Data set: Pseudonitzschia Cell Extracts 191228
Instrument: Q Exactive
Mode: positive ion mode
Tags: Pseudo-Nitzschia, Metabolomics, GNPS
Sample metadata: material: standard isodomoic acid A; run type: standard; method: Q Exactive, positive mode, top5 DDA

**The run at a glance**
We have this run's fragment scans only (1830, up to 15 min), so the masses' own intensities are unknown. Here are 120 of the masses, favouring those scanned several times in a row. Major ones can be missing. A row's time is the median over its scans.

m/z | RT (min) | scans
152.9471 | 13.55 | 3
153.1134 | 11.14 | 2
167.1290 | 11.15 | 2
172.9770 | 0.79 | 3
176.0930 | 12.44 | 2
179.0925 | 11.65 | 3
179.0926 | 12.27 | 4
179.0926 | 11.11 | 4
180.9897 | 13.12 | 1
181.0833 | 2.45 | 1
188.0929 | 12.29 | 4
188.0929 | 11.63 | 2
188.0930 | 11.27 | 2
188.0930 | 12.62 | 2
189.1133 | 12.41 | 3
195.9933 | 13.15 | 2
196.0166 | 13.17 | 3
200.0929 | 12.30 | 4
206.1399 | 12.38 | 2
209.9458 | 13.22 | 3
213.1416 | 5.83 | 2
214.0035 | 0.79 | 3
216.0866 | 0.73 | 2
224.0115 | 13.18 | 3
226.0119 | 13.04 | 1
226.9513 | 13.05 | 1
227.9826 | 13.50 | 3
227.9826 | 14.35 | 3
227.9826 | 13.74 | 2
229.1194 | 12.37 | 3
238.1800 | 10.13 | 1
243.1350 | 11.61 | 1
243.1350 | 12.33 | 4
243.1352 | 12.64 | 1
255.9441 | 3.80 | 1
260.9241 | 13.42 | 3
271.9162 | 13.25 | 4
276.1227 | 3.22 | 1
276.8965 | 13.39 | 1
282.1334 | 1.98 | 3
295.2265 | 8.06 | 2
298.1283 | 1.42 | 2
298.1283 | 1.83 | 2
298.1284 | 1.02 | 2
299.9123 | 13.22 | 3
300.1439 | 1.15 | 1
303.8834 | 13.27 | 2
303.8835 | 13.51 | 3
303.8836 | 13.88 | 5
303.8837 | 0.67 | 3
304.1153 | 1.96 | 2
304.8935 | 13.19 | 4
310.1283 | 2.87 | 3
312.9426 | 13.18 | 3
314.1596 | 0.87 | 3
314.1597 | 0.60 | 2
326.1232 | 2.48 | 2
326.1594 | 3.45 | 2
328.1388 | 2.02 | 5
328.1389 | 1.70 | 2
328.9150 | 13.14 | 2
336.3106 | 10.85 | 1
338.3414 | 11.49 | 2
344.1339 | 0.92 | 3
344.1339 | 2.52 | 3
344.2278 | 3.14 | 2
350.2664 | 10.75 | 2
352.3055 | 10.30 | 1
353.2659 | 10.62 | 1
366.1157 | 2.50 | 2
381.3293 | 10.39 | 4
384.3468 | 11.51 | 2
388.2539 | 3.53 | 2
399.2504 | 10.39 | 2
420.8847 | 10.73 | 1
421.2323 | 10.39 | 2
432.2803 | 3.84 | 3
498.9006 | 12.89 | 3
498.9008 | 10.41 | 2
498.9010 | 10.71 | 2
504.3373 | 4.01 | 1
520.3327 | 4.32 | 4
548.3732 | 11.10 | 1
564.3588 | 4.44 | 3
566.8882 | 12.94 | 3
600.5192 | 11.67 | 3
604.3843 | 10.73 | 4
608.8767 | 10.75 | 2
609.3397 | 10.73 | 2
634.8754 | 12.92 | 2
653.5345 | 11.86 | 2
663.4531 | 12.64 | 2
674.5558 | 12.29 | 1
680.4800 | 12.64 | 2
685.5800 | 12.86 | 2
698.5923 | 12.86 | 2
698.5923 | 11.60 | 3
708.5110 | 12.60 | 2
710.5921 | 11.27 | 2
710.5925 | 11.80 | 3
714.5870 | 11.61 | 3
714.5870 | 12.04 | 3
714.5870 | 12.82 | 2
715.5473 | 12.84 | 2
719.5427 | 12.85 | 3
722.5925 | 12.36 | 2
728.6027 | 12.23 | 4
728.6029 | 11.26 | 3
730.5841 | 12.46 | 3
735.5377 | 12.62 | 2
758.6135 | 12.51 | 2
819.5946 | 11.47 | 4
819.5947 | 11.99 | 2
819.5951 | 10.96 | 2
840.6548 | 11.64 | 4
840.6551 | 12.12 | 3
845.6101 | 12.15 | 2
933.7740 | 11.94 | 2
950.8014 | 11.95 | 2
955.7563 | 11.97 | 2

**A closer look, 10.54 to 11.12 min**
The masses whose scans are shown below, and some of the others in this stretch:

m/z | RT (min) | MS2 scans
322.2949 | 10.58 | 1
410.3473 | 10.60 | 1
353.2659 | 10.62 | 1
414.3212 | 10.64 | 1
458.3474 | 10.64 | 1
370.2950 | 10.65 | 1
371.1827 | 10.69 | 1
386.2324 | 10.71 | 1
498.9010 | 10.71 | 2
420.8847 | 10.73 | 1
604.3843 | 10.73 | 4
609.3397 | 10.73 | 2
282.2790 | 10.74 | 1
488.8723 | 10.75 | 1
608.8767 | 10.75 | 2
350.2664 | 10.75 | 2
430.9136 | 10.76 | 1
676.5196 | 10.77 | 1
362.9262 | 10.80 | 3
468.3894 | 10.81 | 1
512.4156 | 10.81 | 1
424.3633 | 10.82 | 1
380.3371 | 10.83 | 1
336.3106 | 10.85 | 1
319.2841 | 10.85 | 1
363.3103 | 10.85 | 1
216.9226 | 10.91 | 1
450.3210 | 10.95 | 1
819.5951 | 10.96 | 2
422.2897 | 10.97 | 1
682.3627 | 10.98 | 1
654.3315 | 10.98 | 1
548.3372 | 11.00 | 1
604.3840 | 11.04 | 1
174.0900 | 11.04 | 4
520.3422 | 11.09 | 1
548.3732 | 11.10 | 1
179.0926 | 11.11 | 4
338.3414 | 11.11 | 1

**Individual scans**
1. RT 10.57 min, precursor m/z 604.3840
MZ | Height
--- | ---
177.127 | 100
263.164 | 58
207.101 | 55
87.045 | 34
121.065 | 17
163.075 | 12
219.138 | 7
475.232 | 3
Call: Assigned ions: 207.101 C12H15O3+, 177.127 C12H17O+, 87.045 C4H7O2+. Likely Cc1cc(CCC(=O)OCCOCCOCCOC(=O)CCc2cc(C)c(O)c(C(C)(C)C)c2)cc(C(C)(C)C)c1O (C34H50O8, [M+NH4]+).
Possible structures for C34H50O8 [M+NH4]+ (probability): Cc1cc(CCC(=O)OCCOCCOCCOC(=O)CCc2cc(C)c(O)c(C(C)(C)C)c2)cc(C(C)(C)C)c1O: 85%; not listed: 15%

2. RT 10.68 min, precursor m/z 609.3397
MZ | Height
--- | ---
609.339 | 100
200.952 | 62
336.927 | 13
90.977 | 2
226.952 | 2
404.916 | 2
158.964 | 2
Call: Comes out with scan 1, and together they fit one molecule, C34H50O8, as [M+NH4]+ there and [M+Na]+ here. That would make the ion C34H50NaO8+.

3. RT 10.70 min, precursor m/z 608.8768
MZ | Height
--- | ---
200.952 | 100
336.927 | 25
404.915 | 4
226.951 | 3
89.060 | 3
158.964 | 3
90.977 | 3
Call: Likely inorganic or metal-containing ion.

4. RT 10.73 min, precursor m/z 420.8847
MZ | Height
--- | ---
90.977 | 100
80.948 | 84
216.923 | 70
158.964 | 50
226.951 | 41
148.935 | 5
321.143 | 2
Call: Likely inorganic or metal-containing ion.

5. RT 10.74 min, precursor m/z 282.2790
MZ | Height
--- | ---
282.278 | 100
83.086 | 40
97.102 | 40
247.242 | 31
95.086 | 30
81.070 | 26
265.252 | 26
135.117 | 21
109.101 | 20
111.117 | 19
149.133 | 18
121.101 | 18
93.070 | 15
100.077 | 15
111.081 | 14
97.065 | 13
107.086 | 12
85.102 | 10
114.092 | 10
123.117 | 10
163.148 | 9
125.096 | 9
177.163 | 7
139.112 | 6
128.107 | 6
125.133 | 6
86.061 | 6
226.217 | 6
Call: Mass differences fit NH3 to 265.252, H2O + NH3 to 247.242, C4H8 to 226.217. Tentatively the lipid FA 18:1 amide (C18H35NO, [M+H]+).

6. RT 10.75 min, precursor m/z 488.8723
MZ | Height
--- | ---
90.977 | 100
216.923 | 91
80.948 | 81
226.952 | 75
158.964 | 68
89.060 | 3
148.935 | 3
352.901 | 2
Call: Likely inorganic or metal-containing ion.

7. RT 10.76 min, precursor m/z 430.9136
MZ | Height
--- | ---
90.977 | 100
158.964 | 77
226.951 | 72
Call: Likely salt cluster ion.

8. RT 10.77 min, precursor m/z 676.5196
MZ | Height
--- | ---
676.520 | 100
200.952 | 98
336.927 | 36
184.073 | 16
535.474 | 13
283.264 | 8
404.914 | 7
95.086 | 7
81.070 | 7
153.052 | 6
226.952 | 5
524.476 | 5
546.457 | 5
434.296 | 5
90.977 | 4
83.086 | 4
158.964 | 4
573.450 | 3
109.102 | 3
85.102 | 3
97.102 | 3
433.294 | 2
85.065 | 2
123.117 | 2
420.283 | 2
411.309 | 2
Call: Ion formula probably C33H74NO12+. This ion alone may not settle the call.

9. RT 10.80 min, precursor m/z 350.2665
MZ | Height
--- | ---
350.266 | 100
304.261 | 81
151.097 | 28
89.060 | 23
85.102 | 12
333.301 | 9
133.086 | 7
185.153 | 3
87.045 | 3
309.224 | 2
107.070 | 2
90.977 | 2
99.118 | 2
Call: The ion is C19H37NNaO3+. This ion alone may not settle the call.

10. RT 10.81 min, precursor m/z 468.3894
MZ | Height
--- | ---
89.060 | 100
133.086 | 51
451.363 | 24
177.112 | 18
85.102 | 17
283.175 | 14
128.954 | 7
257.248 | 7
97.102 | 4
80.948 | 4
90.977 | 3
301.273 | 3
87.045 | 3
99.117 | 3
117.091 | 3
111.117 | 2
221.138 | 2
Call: Likely formula C24H50O7 ([M+NH4]+, ion C24H54NO7+).
Possible structures for C24H50O7 [M+NH4]+ (probability): Hexaethylene glycol monododecyl ether, CCCCCCCCCCCCOCCOCCOCCOCCOCCOCCO: 38%; CCCCCCCCCCC(C)OCCOCCOCCOCCOCCOCCO (in silico): 5%; not listed: 57%

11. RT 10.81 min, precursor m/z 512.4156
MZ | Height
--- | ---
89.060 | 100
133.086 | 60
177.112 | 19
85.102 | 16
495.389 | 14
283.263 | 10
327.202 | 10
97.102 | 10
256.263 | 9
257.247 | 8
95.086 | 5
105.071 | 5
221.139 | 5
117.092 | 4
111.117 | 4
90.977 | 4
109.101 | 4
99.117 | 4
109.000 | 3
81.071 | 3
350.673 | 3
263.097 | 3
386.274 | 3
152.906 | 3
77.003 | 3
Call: Tentatively Dodecylheptaglycol, CCCCCCCCCCCCOCCOCCOCCOCCOCCOCCOCCO or a related isomer (C26H54O8, [M+NH4]+). Class: Organooxygen compounds.

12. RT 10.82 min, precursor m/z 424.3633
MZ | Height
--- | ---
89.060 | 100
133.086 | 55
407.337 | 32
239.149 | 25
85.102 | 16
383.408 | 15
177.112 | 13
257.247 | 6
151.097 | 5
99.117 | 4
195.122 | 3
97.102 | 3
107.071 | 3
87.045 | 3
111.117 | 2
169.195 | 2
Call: Likely Laureth-5, CCCCCCCCCCCCOCCOCCOCCOCCOCCO or a close isomer (C22H46O6, [M+NH4]+).

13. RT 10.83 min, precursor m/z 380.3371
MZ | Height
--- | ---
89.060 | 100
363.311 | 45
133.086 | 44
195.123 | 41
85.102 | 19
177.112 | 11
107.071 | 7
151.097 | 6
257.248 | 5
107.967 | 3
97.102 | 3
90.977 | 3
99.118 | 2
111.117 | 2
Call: Mass differences fit NH3 to 363.311. Fragment formulas: 363.311 C20H43O5+, 195.123 C8H19O5+, 151.097 C6H15O4+, 107.071 C4H11O3+, 85.102 C6H13+. Likely 3,6,9,12-Tetraoxatetracosan-1-ol, CCCCCCCCCCCCOCCOCCOCCOCCO or a close isomer (C20H42O5, [M+NH4]+). Class: Organooxygen compounds.

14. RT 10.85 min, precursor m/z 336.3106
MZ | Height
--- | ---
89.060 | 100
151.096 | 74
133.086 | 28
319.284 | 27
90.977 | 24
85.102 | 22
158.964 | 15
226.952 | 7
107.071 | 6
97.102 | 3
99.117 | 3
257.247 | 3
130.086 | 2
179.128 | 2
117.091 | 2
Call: Mass differences fit NH3 to 319.284. Likely Triethylene Glycol Monododecyl Ether, CCCCCCCCCCCCOCCOCCOCCO or a close isomer (C18H38O4, [M+NH4]+).

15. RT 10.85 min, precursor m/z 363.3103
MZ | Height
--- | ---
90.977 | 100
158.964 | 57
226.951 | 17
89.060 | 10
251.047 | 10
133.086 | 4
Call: Elutes with scan 13, and the two masses fit one molecule, C20H42O5, as [M+NH4]+ there and [M+H]+ here. The ion is then C20H43O5+.

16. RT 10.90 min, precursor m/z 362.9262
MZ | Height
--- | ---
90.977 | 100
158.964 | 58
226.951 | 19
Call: Likely salt cluster ion.

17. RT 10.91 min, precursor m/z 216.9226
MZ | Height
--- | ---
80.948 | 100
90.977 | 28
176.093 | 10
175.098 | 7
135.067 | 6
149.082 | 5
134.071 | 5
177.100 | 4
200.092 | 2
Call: Likely inorganic or metal-containing ion.

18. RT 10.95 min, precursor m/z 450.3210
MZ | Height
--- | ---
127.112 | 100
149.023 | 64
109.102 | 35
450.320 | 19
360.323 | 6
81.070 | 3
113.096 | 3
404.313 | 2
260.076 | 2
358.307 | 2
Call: Likely formula C26H40O5 ([M+NH4]+, ion C26H44NO5+). Class: Benzene and substituted derivatives.

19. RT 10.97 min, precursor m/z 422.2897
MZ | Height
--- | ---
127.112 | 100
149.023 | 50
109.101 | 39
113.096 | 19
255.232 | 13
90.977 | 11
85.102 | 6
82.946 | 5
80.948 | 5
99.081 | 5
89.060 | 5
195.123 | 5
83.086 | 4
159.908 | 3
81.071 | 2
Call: Ion formula probably C24H40NO5+.

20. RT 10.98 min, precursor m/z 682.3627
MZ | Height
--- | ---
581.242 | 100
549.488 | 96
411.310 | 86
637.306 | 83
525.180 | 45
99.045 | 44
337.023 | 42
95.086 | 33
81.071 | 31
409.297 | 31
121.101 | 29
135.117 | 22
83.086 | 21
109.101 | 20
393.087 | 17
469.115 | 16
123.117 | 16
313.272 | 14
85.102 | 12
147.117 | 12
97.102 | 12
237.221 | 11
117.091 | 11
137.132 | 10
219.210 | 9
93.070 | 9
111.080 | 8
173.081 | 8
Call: Mass differences fit C2H7N to 637.306. No formula scored well. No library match.

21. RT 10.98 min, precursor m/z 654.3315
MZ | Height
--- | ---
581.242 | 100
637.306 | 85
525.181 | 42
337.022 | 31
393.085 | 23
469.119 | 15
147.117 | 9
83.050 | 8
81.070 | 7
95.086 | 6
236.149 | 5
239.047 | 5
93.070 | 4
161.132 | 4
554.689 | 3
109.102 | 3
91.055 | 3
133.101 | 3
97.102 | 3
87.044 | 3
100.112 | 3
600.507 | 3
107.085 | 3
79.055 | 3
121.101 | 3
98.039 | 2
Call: Mass differences fit NH3 to 637.306. Ion formula probably C33H54NO8P2+.

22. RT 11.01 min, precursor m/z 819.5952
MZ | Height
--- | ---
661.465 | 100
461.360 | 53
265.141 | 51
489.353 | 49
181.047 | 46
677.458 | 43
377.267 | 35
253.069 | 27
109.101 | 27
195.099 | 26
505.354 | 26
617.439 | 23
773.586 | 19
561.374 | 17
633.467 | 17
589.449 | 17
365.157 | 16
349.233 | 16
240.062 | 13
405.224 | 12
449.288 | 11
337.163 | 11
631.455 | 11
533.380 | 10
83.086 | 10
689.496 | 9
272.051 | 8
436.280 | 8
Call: No formula scored well. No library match.

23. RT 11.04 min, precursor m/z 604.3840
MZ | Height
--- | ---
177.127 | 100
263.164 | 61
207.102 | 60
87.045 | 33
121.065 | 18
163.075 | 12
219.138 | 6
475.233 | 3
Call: Fragment formulas: 263.164 C16H23O3+, 207.102 C12H15O3+, 177.127 C12H17O+. Likely Cc1cc(CCC(=O)OCCOCCOCCOC(=O)CCc2cc(C)c(O)c(C(C)(C)C)c2)cc(C(C)(C)C)c1O (C34H50O8, [M+NH4]+). Class: Benzene and substituted derivatives.
Possible structures for C34H50O8 [M+NH4]+ (probability): Cc1cc(CCC(=O)OCCOCCOCCOC(=O)CCc2cc(C)c(O)c(C(C)(C)C)c2)cc(C(C)(C)C)c1O: 85%; not listed: 15%

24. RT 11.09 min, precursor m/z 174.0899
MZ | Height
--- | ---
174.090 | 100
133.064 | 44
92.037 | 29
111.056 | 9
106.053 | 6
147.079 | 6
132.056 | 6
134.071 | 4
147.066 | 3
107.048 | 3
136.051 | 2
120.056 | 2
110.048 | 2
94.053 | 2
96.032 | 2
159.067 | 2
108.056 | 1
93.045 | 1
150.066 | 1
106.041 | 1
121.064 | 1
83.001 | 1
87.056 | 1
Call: Mass differences fit HCN to 147.079. No formula scored well. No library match.

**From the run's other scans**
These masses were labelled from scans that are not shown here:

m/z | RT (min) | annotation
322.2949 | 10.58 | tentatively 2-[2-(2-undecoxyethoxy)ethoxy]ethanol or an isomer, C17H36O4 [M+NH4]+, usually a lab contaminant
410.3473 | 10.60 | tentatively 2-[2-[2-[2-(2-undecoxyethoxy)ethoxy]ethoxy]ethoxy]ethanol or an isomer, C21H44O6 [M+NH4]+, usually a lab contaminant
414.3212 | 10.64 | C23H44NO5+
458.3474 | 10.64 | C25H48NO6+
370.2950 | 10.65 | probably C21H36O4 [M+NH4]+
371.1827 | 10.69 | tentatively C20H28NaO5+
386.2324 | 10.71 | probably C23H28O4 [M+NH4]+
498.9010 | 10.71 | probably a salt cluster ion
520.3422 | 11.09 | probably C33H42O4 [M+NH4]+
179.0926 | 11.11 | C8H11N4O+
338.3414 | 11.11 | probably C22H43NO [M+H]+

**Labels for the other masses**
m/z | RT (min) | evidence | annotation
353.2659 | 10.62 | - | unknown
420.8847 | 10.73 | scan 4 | probably an inorganic or metal-containing ion
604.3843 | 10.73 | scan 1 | likely Cc1cc(CCC(=O)OCCOCCOCCOC(=O)CCc2cc(C)c(O)c(C(C)(C)C)c2)cc(C(C)(C)C)c1O, C34H50O8 [M+NH4]+, usually a lab contaminant
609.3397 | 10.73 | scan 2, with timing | probably [M+Na]+ of the molecule that gives 604.3843 (C34H50O8), usually a lab contaminant
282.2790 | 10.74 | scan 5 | tentatively FA 18:1 amide, C18H35NO [M+H]+, usually a lab contaminant
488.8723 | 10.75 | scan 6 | probably an inorganic or metal-containing ion
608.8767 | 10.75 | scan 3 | probably an inorganic or metal-containing ion
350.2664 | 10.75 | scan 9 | probably C19H37NNaO3+
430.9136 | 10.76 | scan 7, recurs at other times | probably a salt cluster ion (perhaps background, or a peak's tail)
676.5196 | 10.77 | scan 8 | tentatively C33H74NO12+
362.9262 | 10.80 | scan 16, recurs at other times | probably a salt cluster ion (perhaps background, or a peak's tail)
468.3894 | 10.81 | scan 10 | probably C24H50O7 [M+NH4]+, in a PEG-type series, so probably a contaminant
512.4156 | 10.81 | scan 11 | tentatively Dodecylheptaglycol or an isomer, C26H54O8 [M+NH4]+, usually a lab contaminant
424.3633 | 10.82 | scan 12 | likely Laureth-5 or an isomer, C22H46O6 [M+NH4]+, usually a lab contaminant
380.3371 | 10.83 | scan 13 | likely 3,6,9,12-Tetraoxatetracosan-1-ol or an isomer, C20H42O5 [M+NH4]+, usually a lab contaminant
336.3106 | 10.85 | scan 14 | likely Triethylene Glycol Monododecyl Ether or an isomer, C18H38O4 [M+NH4]+, usually a lab contaminant
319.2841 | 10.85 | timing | probably [M+H]+ of the molecule that gives 336.3106 (likely Triethylene Glycol Monododecyl Ether or an isomer), usually a lab contaminant
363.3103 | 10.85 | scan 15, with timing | probably [M+H]+ of the molecule that gives 380.3371 (likely 3,6,9,12-Tetraoxatetracosan-1-ol or an isomer), usually a lab contaminant
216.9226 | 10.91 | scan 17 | probably an inorganic or metal-containing ion
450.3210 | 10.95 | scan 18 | probably C26H40O5 [M+NH4]+
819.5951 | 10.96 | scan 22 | unknown
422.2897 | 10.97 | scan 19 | tentatively C24H40NO5+
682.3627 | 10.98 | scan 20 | unknown
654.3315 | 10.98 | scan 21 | tentatively C33H54NO8P2+
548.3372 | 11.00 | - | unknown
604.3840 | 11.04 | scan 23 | likely Cc1cc(CCC(=O)OCCOCCOCCOC(=O)CCc2cc(C)c(O)c(C(C)(C)C)c2)cc(C(C)(C)C)c1O, C34H50O8 [M+NH4]+, usually a lab contaminant
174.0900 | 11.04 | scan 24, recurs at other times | unknown (perhaps background, or a peak's tail)
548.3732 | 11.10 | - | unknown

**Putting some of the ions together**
- At 10.73 min, 2 masses probably come from one molecule, likely Cc1cc(CCC(=O)OCCOCCOCCOC(=O)CCc2cc(C)c(O)c(C(C)(C)C)c2)cc(C(C)(C)C)c1O (C34H50O8), usually a lab contaminant: 604.3843 [M+NH4]+ and 609.3397 [M+Na]+.
- At 10.83 min, 2 masses probably come from one molecule, likely 3,6,9,12-Tetraoxatetracosan-1-ol or an isomer (C20H42O5), usually a lab contaminant: 380.3371 [M+NH4]+ and 363.3103 [M+H]+.
- At 10.85 min, 2 masses probably come from one molecule, likely Triethylene Glycol Monododecyl Ether or an isomer (C18H38O4), usually a lab contaminant: 336.3106 [M+NH4]+ and 319.2841 [M+H]+.